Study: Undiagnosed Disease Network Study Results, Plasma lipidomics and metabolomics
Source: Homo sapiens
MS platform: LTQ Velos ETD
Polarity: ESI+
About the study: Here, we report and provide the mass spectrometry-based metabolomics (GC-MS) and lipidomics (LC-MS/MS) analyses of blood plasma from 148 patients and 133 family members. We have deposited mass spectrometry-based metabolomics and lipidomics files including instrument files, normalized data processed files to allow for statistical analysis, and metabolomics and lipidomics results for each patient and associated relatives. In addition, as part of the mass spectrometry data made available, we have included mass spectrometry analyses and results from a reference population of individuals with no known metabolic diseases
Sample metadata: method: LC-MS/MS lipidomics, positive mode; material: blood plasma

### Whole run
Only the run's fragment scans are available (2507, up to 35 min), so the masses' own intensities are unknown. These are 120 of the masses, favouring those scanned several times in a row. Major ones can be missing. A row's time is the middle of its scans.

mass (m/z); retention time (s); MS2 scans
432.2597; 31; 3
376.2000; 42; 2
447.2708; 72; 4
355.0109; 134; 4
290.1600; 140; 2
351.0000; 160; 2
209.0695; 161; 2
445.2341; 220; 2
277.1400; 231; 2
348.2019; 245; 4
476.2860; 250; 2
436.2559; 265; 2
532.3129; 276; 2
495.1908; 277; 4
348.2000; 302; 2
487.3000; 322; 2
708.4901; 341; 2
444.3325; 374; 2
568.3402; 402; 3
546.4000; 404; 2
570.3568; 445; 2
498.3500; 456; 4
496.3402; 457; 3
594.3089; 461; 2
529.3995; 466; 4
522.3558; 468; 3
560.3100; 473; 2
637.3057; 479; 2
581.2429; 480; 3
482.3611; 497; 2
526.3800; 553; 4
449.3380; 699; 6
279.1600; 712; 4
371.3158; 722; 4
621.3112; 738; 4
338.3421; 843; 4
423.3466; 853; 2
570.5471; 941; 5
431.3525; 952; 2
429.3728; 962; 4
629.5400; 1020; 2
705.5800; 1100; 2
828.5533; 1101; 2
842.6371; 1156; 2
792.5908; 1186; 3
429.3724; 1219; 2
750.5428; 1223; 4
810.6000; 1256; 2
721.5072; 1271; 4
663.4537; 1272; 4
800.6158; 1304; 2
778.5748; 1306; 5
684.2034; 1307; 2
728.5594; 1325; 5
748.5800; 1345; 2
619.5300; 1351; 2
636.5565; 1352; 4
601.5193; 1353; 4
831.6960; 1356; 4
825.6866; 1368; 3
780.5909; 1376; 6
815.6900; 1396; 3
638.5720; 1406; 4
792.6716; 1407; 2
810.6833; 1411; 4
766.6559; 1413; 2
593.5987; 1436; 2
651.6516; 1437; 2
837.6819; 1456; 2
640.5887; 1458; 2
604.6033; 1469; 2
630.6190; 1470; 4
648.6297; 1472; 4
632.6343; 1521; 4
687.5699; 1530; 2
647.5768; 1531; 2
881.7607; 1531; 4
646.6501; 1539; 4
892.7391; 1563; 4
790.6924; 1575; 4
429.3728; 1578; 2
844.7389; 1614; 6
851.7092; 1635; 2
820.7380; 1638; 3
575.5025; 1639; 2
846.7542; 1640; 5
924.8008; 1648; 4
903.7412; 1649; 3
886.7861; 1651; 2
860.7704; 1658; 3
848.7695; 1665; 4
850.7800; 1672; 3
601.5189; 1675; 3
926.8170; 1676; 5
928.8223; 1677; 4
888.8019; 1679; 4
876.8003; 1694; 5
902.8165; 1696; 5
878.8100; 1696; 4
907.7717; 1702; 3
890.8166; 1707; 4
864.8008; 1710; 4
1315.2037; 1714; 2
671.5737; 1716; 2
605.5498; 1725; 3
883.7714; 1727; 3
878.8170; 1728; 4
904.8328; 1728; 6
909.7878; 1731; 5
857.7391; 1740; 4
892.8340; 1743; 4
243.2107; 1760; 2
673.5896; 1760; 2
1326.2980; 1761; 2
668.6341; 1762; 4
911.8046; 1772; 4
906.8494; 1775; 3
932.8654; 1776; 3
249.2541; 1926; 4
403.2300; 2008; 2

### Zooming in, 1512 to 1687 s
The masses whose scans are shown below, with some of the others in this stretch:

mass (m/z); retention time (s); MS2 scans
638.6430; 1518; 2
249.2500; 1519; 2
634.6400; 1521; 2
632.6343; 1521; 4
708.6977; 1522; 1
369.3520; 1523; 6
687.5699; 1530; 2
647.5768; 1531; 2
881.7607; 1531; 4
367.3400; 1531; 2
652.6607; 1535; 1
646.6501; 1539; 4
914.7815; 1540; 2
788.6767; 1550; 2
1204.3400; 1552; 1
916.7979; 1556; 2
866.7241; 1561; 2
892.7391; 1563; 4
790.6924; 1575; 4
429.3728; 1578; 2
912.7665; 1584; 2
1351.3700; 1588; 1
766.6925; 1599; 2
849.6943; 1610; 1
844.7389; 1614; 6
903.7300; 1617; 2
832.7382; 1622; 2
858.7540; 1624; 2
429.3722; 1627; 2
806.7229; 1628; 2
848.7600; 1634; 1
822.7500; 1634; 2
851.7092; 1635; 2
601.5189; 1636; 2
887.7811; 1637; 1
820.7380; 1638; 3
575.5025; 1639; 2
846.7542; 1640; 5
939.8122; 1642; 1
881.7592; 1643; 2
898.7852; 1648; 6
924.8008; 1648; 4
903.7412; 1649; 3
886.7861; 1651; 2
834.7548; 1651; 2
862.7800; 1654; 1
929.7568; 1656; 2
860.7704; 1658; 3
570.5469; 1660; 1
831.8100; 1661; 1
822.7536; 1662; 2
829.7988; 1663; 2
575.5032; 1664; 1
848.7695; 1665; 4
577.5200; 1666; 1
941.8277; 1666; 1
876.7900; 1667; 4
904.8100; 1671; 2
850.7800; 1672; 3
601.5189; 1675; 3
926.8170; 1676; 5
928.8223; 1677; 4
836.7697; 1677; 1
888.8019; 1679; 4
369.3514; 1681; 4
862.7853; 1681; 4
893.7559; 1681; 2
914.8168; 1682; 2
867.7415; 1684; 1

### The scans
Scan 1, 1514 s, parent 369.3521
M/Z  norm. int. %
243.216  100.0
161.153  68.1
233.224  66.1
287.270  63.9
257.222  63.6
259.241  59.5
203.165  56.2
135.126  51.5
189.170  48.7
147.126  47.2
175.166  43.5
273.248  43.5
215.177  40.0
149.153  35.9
Composition C27H45+; not identified further. This scan alone may not settle the call. Some main peaks are unassigned, so the spectrum may be mixed.

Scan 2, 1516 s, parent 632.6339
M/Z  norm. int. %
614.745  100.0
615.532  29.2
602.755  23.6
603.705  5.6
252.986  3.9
Reads as inorganic or metal-containing ion.

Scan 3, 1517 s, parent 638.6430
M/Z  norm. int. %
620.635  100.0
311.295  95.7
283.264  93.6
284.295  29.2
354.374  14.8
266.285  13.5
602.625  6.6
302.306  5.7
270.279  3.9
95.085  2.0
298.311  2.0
A weak lead: Cer 41:0;O2, C41H83NO3, [M+H]+. This scan alone may not settle the call.
Peak assignments: 266.285 C18H36N+; 283.264 C18H35O2+; 284.295 C18H38NO+; 302.306 C18H40NO2+; 311.295 C20H39O2+; 354.374 C23H48NO+; 602.625 C41H80NO+ (loss of 2 H2O); 620.635 C41H82NO2+ (loss of H2O)

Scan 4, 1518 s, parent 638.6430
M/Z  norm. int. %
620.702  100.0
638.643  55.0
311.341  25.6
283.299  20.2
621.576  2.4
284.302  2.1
Ion formula probably C41H84NO3+. This scan alone may not settle the call. Some main peaks are unassigned, so the spectrum may be mixed.

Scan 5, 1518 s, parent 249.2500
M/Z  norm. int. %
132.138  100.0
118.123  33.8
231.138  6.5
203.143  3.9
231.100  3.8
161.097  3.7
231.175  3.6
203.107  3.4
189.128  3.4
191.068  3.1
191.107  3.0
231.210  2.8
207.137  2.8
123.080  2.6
Formula: undetermined. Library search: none.

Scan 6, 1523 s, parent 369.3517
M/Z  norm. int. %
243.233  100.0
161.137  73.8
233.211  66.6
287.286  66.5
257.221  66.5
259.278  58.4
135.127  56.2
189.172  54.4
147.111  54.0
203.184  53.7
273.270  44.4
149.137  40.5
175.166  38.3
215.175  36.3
Composition C27H45+; not identified further. This scan alone may not settle the call. Some main peaks are unassigned, so the spectrum may be mixed.

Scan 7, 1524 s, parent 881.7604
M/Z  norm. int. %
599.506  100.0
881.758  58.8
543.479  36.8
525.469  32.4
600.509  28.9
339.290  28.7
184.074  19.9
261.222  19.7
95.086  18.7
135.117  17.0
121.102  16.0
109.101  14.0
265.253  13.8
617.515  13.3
Ion C57H101O6+, likely [M+H]+ of C57H100O6; structure open. Class: Glycerolipids.
Peak assignments: 95.086 C7H11+; 109.101 C8H13+; 121.102 C9H13+; 135.117 C10H15+; 261.222 C18H29O+; 265.253 C18H33O+; 339.290 C21H39O3+; 525.469 C36H61O2+; 543.479 C36H63O3+; 599.506 C39H67O4+; 617.515 C39H69O5+; 881.758 precursor

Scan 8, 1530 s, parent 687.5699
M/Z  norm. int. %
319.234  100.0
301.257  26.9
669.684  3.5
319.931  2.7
Ion formula probably C45H76NaO3+. This scan alone may not settle the call.

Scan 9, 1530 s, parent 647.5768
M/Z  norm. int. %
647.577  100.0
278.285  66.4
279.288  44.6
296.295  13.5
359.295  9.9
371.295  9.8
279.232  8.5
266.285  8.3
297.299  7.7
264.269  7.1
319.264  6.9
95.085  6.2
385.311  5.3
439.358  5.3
By mass alone: 95.085 C7H11+. Formula: undetermined. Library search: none.

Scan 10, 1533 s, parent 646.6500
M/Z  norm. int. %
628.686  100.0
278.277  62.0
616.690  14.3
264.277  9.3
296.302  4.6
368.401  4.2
Composition C43H84NO2+; not identified further. This scan alone may not settle the call. Some main peaks are unassigned, so the spectrum may be mixed.

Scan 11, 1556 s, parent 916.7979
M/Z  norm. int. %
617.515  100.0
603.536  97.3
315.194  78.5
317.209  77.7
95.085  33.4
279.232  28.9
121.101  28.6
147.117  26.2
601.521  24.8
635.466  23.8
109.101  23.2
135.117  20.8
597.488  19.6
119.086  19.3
Composition C57H106NO7+; not identified further. Class: Glycerolipids.
Peak assignments: 95.085 C7H11+; 109.101 C8H13+; 119.086 C9H11+; 121.101 C9H13+; 135.117 C10H15+; 147.117 C11H15+; 279.232 C18H31O2+; 601.521 C39H69O4+; 603.536 C39H71O4+; 617.515 C39H69O5+

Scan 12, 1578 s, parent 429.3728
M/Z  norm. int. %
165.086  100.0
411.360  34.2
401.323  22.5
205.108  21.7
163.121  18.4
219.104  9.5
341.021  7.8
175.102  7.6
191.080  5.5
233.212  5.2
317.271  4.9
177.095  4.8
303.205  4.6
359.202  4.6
Ion formula probably C29H49O2+. Some main peaks are unassigned, so the spectrum may be mixed.

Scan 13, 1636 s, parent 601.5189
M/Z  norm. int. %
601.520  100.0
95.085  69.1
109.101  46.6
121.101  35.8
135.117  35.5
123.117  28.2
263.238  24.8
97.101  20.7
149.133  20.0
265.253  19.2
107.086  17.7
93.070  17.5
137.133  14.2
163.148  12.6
Ion C39H69O4+, likely [M+H-H2O]+ of C39H70O5; structure open.
Peak assignments: 93.070 C7H9+; 95.085 C7H11+; 97.101 C7H13+; 107.086 C8H11+; 109.101 C8H13+; 121.101 C9H13+; 123.117 C9H15+; 135.117 C10H15+; 137.133 C10H17+; 149.133 C11H17+; 163.148 C12H19+; 263.238 C18H31O+; 265.253 C18H33O+; 601.520 precursor

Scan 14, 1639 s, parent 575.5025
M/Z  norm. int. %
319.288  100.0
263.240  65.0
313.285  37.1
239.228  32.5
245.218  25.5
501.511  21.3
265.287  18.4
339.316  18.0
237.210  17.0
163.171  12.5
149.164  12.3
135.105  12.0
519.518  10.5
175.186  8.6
Composition C37H67O4+; not identified further. This scan alone may not settle the call.

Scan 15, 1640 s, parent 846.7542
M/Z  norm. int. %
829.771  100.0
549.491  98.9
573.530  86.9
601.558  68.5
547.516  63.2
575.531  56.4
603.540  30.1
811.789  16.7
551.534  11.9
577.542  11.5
Ion formula probably C53H100NO6+.

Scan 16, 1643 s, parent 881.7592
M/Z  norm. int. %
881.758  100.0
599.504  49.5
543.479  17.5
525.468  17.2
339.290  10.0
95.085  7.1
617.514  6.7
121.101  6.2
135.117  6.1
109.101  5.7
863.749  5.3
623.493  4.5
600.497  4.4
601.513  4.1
Ion C57H101O6+, likely [M+H]+ of C57H100O6; structure open. Class: Glycerolipids.
Peak assignments: 95.085 C7H11+; 109.101 C8H13+; 121.101 C9H13+; 135.117 C10H15+; 339.290 C21H39O3+; 525.468 C36H61O2+; 543.479 C36H63O3+; 599.504 C39H67O4+; 617.514 C39H69O5+; 863.749 C57H99O5+ (loss of H2O); 881.758 precursor

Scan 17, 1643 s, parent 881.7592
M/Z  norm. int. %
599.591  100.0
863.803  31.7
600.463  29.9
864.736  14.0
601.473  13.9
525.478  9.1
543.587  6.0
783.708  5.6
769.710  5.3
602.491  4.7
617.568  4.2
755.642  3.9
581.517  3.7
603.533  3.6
Composition C57H101O6+; not identified further. This scan alone may not settle the call. Some main peaks are unassigned, so the spectrum may be mixed.

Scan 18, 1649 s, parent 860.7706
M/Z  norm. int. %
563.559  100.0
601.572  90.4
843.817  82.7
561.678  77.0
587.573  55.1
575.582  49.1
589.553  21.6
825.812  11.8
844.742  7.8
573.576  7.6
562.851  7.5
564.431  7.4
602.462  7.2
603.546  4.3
Ion formula probably C54H102NO6+.

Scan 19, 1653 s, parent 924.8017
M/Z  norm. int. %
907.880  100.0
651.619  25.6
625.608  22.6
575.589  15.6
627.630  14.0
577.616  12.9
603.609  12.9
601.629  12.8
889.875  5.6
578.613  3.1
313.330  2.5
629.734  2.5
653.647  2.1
Composition C59H106NO6+; not identified further. This scan alone may not settle the call.

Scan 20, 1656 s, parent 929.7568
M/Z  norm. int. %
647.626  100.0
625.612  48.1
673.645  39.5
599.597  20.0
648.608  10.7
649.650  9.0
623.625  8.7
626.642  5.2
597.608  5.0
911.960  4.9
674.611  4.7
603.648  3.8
Composition C59H102NaO6+; not identified further. Class: Glycerolipids. This scan alone may not settle the call.
Peak assignments: 599.597 C38H79O4+; 625.612 C40H81O4+; 649.650 C43H85O3+; 673.645 C43H86NaO3+

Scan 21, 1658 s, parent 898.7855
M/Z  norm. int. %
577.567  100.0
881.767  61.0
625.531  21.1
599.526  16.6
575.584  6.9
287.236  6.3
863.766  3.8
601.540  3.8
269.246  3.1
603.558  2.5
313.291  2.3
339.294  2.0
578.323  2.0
Ion formula probably C57H104NO6+.

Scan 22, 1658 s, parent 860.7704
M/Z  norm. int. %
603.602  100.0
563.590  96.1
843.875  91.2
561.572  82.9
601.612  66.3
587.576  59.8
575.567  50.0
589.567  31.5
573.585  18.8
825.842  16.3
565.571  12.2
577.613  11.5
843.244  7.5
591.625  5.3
Ion formula probably C54H102NO6+.

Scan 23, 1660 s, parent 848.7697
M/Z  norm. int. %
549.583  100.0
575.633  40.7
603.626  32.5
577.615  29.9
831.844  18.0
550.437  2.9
Ion formula probably C53H102NO6+.

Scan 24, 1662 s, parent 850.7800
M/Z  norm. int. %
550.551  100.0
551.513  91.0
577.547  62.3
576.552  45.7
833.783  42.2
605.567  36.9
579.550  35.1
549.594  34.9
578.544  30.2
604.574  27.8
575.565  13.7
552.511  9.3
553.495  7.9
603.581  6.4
Ion formula probably C53H102NO6+. What was isolated is the M+2 isotope of that ion.

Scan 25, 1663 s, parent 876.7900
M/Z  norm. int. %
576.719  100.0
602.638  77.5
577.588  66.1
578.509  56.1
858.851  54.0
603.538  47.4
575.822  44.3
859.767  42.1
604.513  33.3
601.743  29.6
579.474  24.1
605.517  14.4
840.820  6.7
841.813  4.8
Ion formula probably C55H104NO6+. What was isolated is the M+2 isotope of that ion.

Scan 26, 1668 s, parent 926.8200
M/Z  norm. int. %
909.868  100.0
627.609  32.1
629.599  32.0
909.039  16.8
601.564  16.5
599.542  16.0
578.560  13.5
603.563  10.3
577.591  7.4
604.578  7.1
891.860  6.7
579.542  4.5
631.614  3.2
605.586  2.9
Composition C59H108NO6+; not identified further. This scan alone may not settle the call.

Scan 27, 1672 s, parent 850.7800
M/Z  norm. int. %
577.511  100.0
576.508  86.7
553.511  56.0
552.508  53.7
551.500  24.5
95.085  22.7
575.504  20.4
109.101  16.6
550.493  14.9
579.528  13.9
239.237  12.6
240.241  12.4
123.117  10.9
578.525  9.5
Composition C53H102NO6+; not identified further. What was isolated is the M+2 isotope of that ion.

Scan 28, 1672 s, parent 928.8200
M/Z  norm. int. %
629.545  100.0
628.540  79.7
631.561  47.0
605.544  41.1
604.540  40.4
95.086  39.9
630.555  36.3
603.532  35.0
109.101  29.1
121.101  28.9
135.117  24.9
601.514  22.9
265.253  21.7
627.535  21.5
Composition C59H108NO6+; not identified further. Class: Glycerolipids. What was isolated is the M+2 isotope of that ion.

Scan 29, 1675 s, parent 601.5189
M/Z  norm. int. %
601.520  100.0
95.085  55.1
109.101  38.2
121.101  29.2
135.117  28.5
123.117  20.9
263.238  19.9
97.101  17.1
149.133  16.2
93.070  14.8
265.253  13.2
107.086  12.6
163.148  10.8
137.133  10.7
Ion C39H69O4+, likely [M+H-H2O]+ of C39H70O5; structure open.
Peak assignments: 93.070 C7H9+; 95.085 C7H11+; 97.101 C7H13+; 107.086 C8H11+; 109.101 C8H13+; 121.101 C9H13+; 123.117 C9H15+; 135.117 C10H15+; 137.133 C10H17+; 149.133 C11H17+; 163.148 C12H19+; 263.238 C18H31O+; 265.253 C18H33O+; 601.520 precursor

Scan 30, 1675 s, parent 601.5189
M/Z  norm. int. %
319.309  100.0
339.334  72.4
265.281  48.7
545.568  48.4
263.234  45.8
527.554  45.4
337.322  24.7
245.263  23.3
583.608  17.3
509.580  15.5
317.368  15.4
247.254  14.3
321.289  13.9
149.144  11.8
Ion formula probably C39H69O4+.

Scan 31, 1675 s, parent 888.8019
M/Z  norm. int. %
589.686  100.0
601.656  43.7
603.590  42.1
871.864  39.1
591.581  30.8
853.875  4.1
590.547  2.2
Ion formula probably C56H106NO6+.

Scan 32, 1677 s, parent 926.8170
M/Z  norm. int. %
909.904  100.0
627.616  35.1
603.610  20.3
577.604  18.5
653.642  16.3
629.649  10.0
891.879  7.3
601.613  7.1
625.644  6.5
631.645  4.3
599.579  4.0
Ion formula probably C59H108NO6+. Some main peaks are unassigned, so the spectrum may be mixed.

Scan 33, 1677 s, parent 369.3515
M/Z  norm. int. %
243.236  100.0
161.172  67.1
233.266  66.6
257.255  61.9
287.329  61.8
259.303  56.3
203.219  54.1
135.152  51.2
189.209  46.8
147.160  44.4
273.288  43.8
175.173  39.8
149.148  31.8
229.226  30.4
Composition C27H45+; not identified further. This scan alone may not settle the call. Some main peaks are unassigned, so the spectrum may be mixed.

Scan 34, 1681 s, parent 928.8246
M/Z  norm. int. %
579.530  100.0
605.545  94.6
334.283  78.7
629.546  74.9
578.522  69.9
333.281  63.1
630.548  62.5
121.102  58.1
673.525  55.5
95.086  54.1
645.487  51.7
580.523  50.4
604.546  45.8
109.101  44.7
Composition C59H108NO6+; not identified further. What was isolated is the M+2 isotope of that ion.

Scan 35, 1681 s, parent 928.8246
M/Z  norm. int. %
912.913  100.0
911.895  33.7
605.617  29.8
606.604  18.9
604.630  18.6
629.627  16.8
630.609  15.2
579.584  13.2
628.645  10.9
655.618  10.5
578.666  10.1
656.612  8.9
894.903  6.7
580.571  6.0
Ion formula probably C59H108NO6+. What was isolated is the M+2 isotope of that ion.

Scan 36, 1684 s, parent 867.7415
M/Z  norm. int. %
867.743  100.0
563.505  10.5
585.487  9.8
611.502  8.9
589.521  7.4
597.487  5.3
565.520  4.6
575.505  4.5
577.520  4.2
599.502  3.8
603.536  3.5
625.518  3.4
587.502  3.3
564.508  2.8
Ion C54H100NaO6+, likely [M+Na]+ of C54H100O6; structure open. Class: Glycerolipids.
Peak assignments: 563.505 C36H67O4+; 575.505 C37H67O4+; 589.521 C38H69O4+; 597.487 C37H66NaO4+; 611.502 C38H68NaO4+; 625.518 C39H70NaO4+; 867.743 precursor

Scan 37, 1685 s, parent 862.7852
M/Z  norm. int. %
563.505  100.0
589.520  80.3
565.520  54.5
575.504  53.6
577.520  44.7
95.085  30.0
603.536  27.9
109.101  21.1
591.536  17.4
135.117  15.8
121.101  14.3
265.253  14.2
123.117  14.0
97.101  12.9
Appears at about the same time as scan 36, and the two masses fit one molecule, C54H100O6, as [M+Na]+ there and [M+NH4]+ here. Lipid: TG 51:2 (C54H100O6, [M+NH4]+). Only the total of carbons and double bonds is known.
Peak assignments: 95.085 C7H11+; 97.101 C7H13+; 109.101 C8H13+; 121.101 C9H13+; 123.117 C9H15+; 135.117 C10H15+; 265.253 C18H33O+; 563.505 C36H67O4+; 565.520 C36H69O4+; 575.504 C37H67O4+; 577.520 C37H69O4+; 589.520 C38H69O4+; 591.536 C38H71O4+; 603.536 C39H71O4+

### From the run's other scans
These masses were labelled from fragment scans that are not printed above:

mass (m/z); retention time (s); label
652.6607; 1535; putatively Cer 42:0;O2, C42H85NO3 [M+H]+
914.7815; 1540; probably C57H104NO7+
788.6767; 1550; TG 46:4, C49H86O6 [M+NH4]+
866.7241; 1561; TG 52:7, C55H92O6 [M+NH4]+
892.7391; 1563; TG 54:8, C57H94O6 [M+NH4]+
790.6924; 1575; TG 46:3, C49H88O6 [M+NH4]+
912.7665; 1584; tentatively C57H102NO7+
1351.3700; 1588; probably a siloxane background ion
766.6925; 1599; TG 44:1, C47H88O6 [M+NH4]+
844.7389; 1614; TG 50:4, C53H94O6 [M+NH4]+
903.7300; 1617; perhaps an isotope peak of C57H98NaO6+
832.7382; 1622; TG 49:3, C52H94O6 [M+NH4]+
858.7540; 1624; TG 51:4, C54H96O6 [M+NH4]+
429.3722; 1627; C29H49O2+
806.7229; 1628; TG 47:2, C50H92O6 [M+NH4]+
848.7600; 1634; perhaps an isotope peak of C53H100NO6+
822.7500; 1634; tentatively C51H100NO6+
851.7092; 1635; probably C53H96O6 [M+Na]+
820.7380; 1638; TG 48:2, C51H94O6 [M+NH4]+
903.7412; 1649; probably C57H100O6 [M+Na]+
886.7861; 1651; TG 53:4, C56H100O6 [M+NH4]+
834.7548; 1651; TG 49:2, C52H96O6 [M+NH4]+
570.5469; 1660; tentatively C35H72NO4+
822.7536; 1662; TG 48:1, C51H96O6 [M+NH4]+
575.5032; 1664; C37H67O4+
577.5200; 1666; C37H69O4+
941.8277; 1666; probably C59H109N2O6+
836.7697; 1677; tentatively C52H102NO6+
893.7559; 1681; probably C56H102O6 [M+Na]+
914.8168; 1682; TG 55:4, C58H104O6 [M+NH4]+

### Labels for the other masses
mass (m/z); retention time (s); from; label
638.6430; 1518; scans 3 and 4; tentatively Cer 41:0;O2, C41H83NO3 [M+H]+
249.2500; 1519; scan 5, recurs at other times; no label (perhaps background, or a peak's tail)
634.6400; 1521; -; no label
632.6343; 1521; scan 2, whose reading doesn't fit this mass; no label
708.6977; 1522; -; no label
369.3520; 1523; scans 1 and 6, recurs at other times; probably C27H45+ (the spectrum may be mixed) (perhaps background, or a peak's tail)
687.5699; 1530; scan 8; tentatively C45H76NaO3+
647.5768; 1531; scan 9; no label
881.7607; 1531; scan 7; probably C57H100O6 [M+H]+
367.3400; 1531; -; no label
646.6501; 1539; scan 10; probably C43H84NO2+ (the spectrum may be mixed)
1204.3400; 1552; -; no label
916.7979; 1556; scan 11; C57H106NO7+
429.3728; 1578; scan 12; tentatively C29H49O2+ (the spectrum may be mixed)
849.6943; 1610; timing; probably [M+Na]+ of the molecule that gives 844.7389 (TG 50:4)
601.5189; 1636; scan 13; probably C39H70O5 [M+H-H2O]+
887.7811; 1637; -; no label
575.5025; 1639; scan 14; probably C37H67O4+
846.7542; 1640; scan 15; tentatively C53H100NO6+
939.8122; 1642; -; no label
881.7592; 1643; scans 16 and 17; probably C57H100O6 [M+H]+
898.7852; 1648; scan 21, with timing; probably [M+NH4]+ of the molecule that gives 903.7412 (C57H100O6)
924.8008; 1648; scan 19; probably C59H106NO6+
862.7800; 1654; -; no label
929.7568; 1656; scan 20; probably C59H102NaO6+
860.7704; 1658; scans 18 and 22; tentatively C54H102NO6+
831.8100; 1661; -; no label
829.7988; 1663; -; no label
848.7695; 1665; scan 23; tentatively C53H102NO6+
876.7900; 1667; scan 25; perhaps an isotope peak of C55H104NO6+
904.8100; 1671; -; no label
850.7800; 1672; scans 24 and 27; perhaps an isotope peak of C53H102NO6+
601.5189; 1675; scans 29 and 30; probably C39H70O5 [M+H-H2O]+
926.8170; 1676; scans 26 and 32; probably C59H108NO6+
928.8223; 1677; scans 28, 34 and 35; perhaps an isotope peak of C59H108NO6+
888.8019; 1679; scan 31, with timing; probably [M+NH4]+ of the molecule that gives 893.7559 (C56H102O6)
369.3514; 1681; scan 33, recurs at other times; probably C27H45+ (the spectrum may be mixed) (perhaps background, or a peak's tail)
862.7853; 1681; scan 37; TG 51:2, C54H100O6 [M+NH4]+
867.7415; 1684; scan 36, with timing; probably [M+Na]+ of the molecule that gives 862.7853 (TG 51:2)

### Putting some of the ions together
- At 1614 s, 2 masses probably come from one molecule, TG 50:4 (C53H94O6): 844.7389 [M+NH4]+ and 849.6943 [M+Na]+.
- At 1649 s, 2 masses probably come from one molecule, C57H100O6: 903.7412 [M+Na]+ and 898.7852 [M+NH4]+.
- At 1681 s, 2 masses probably come from one molecule, TG 51:2 (C54H100O6): 862.7853 [M+NH4]+ and 867.7415 [M+Na]+.
- At 1681 s, 2 masses probably come from one molecule, C56H102O6: 893.7559 [M+Na]+ and 888.8019 [M+NH4]+.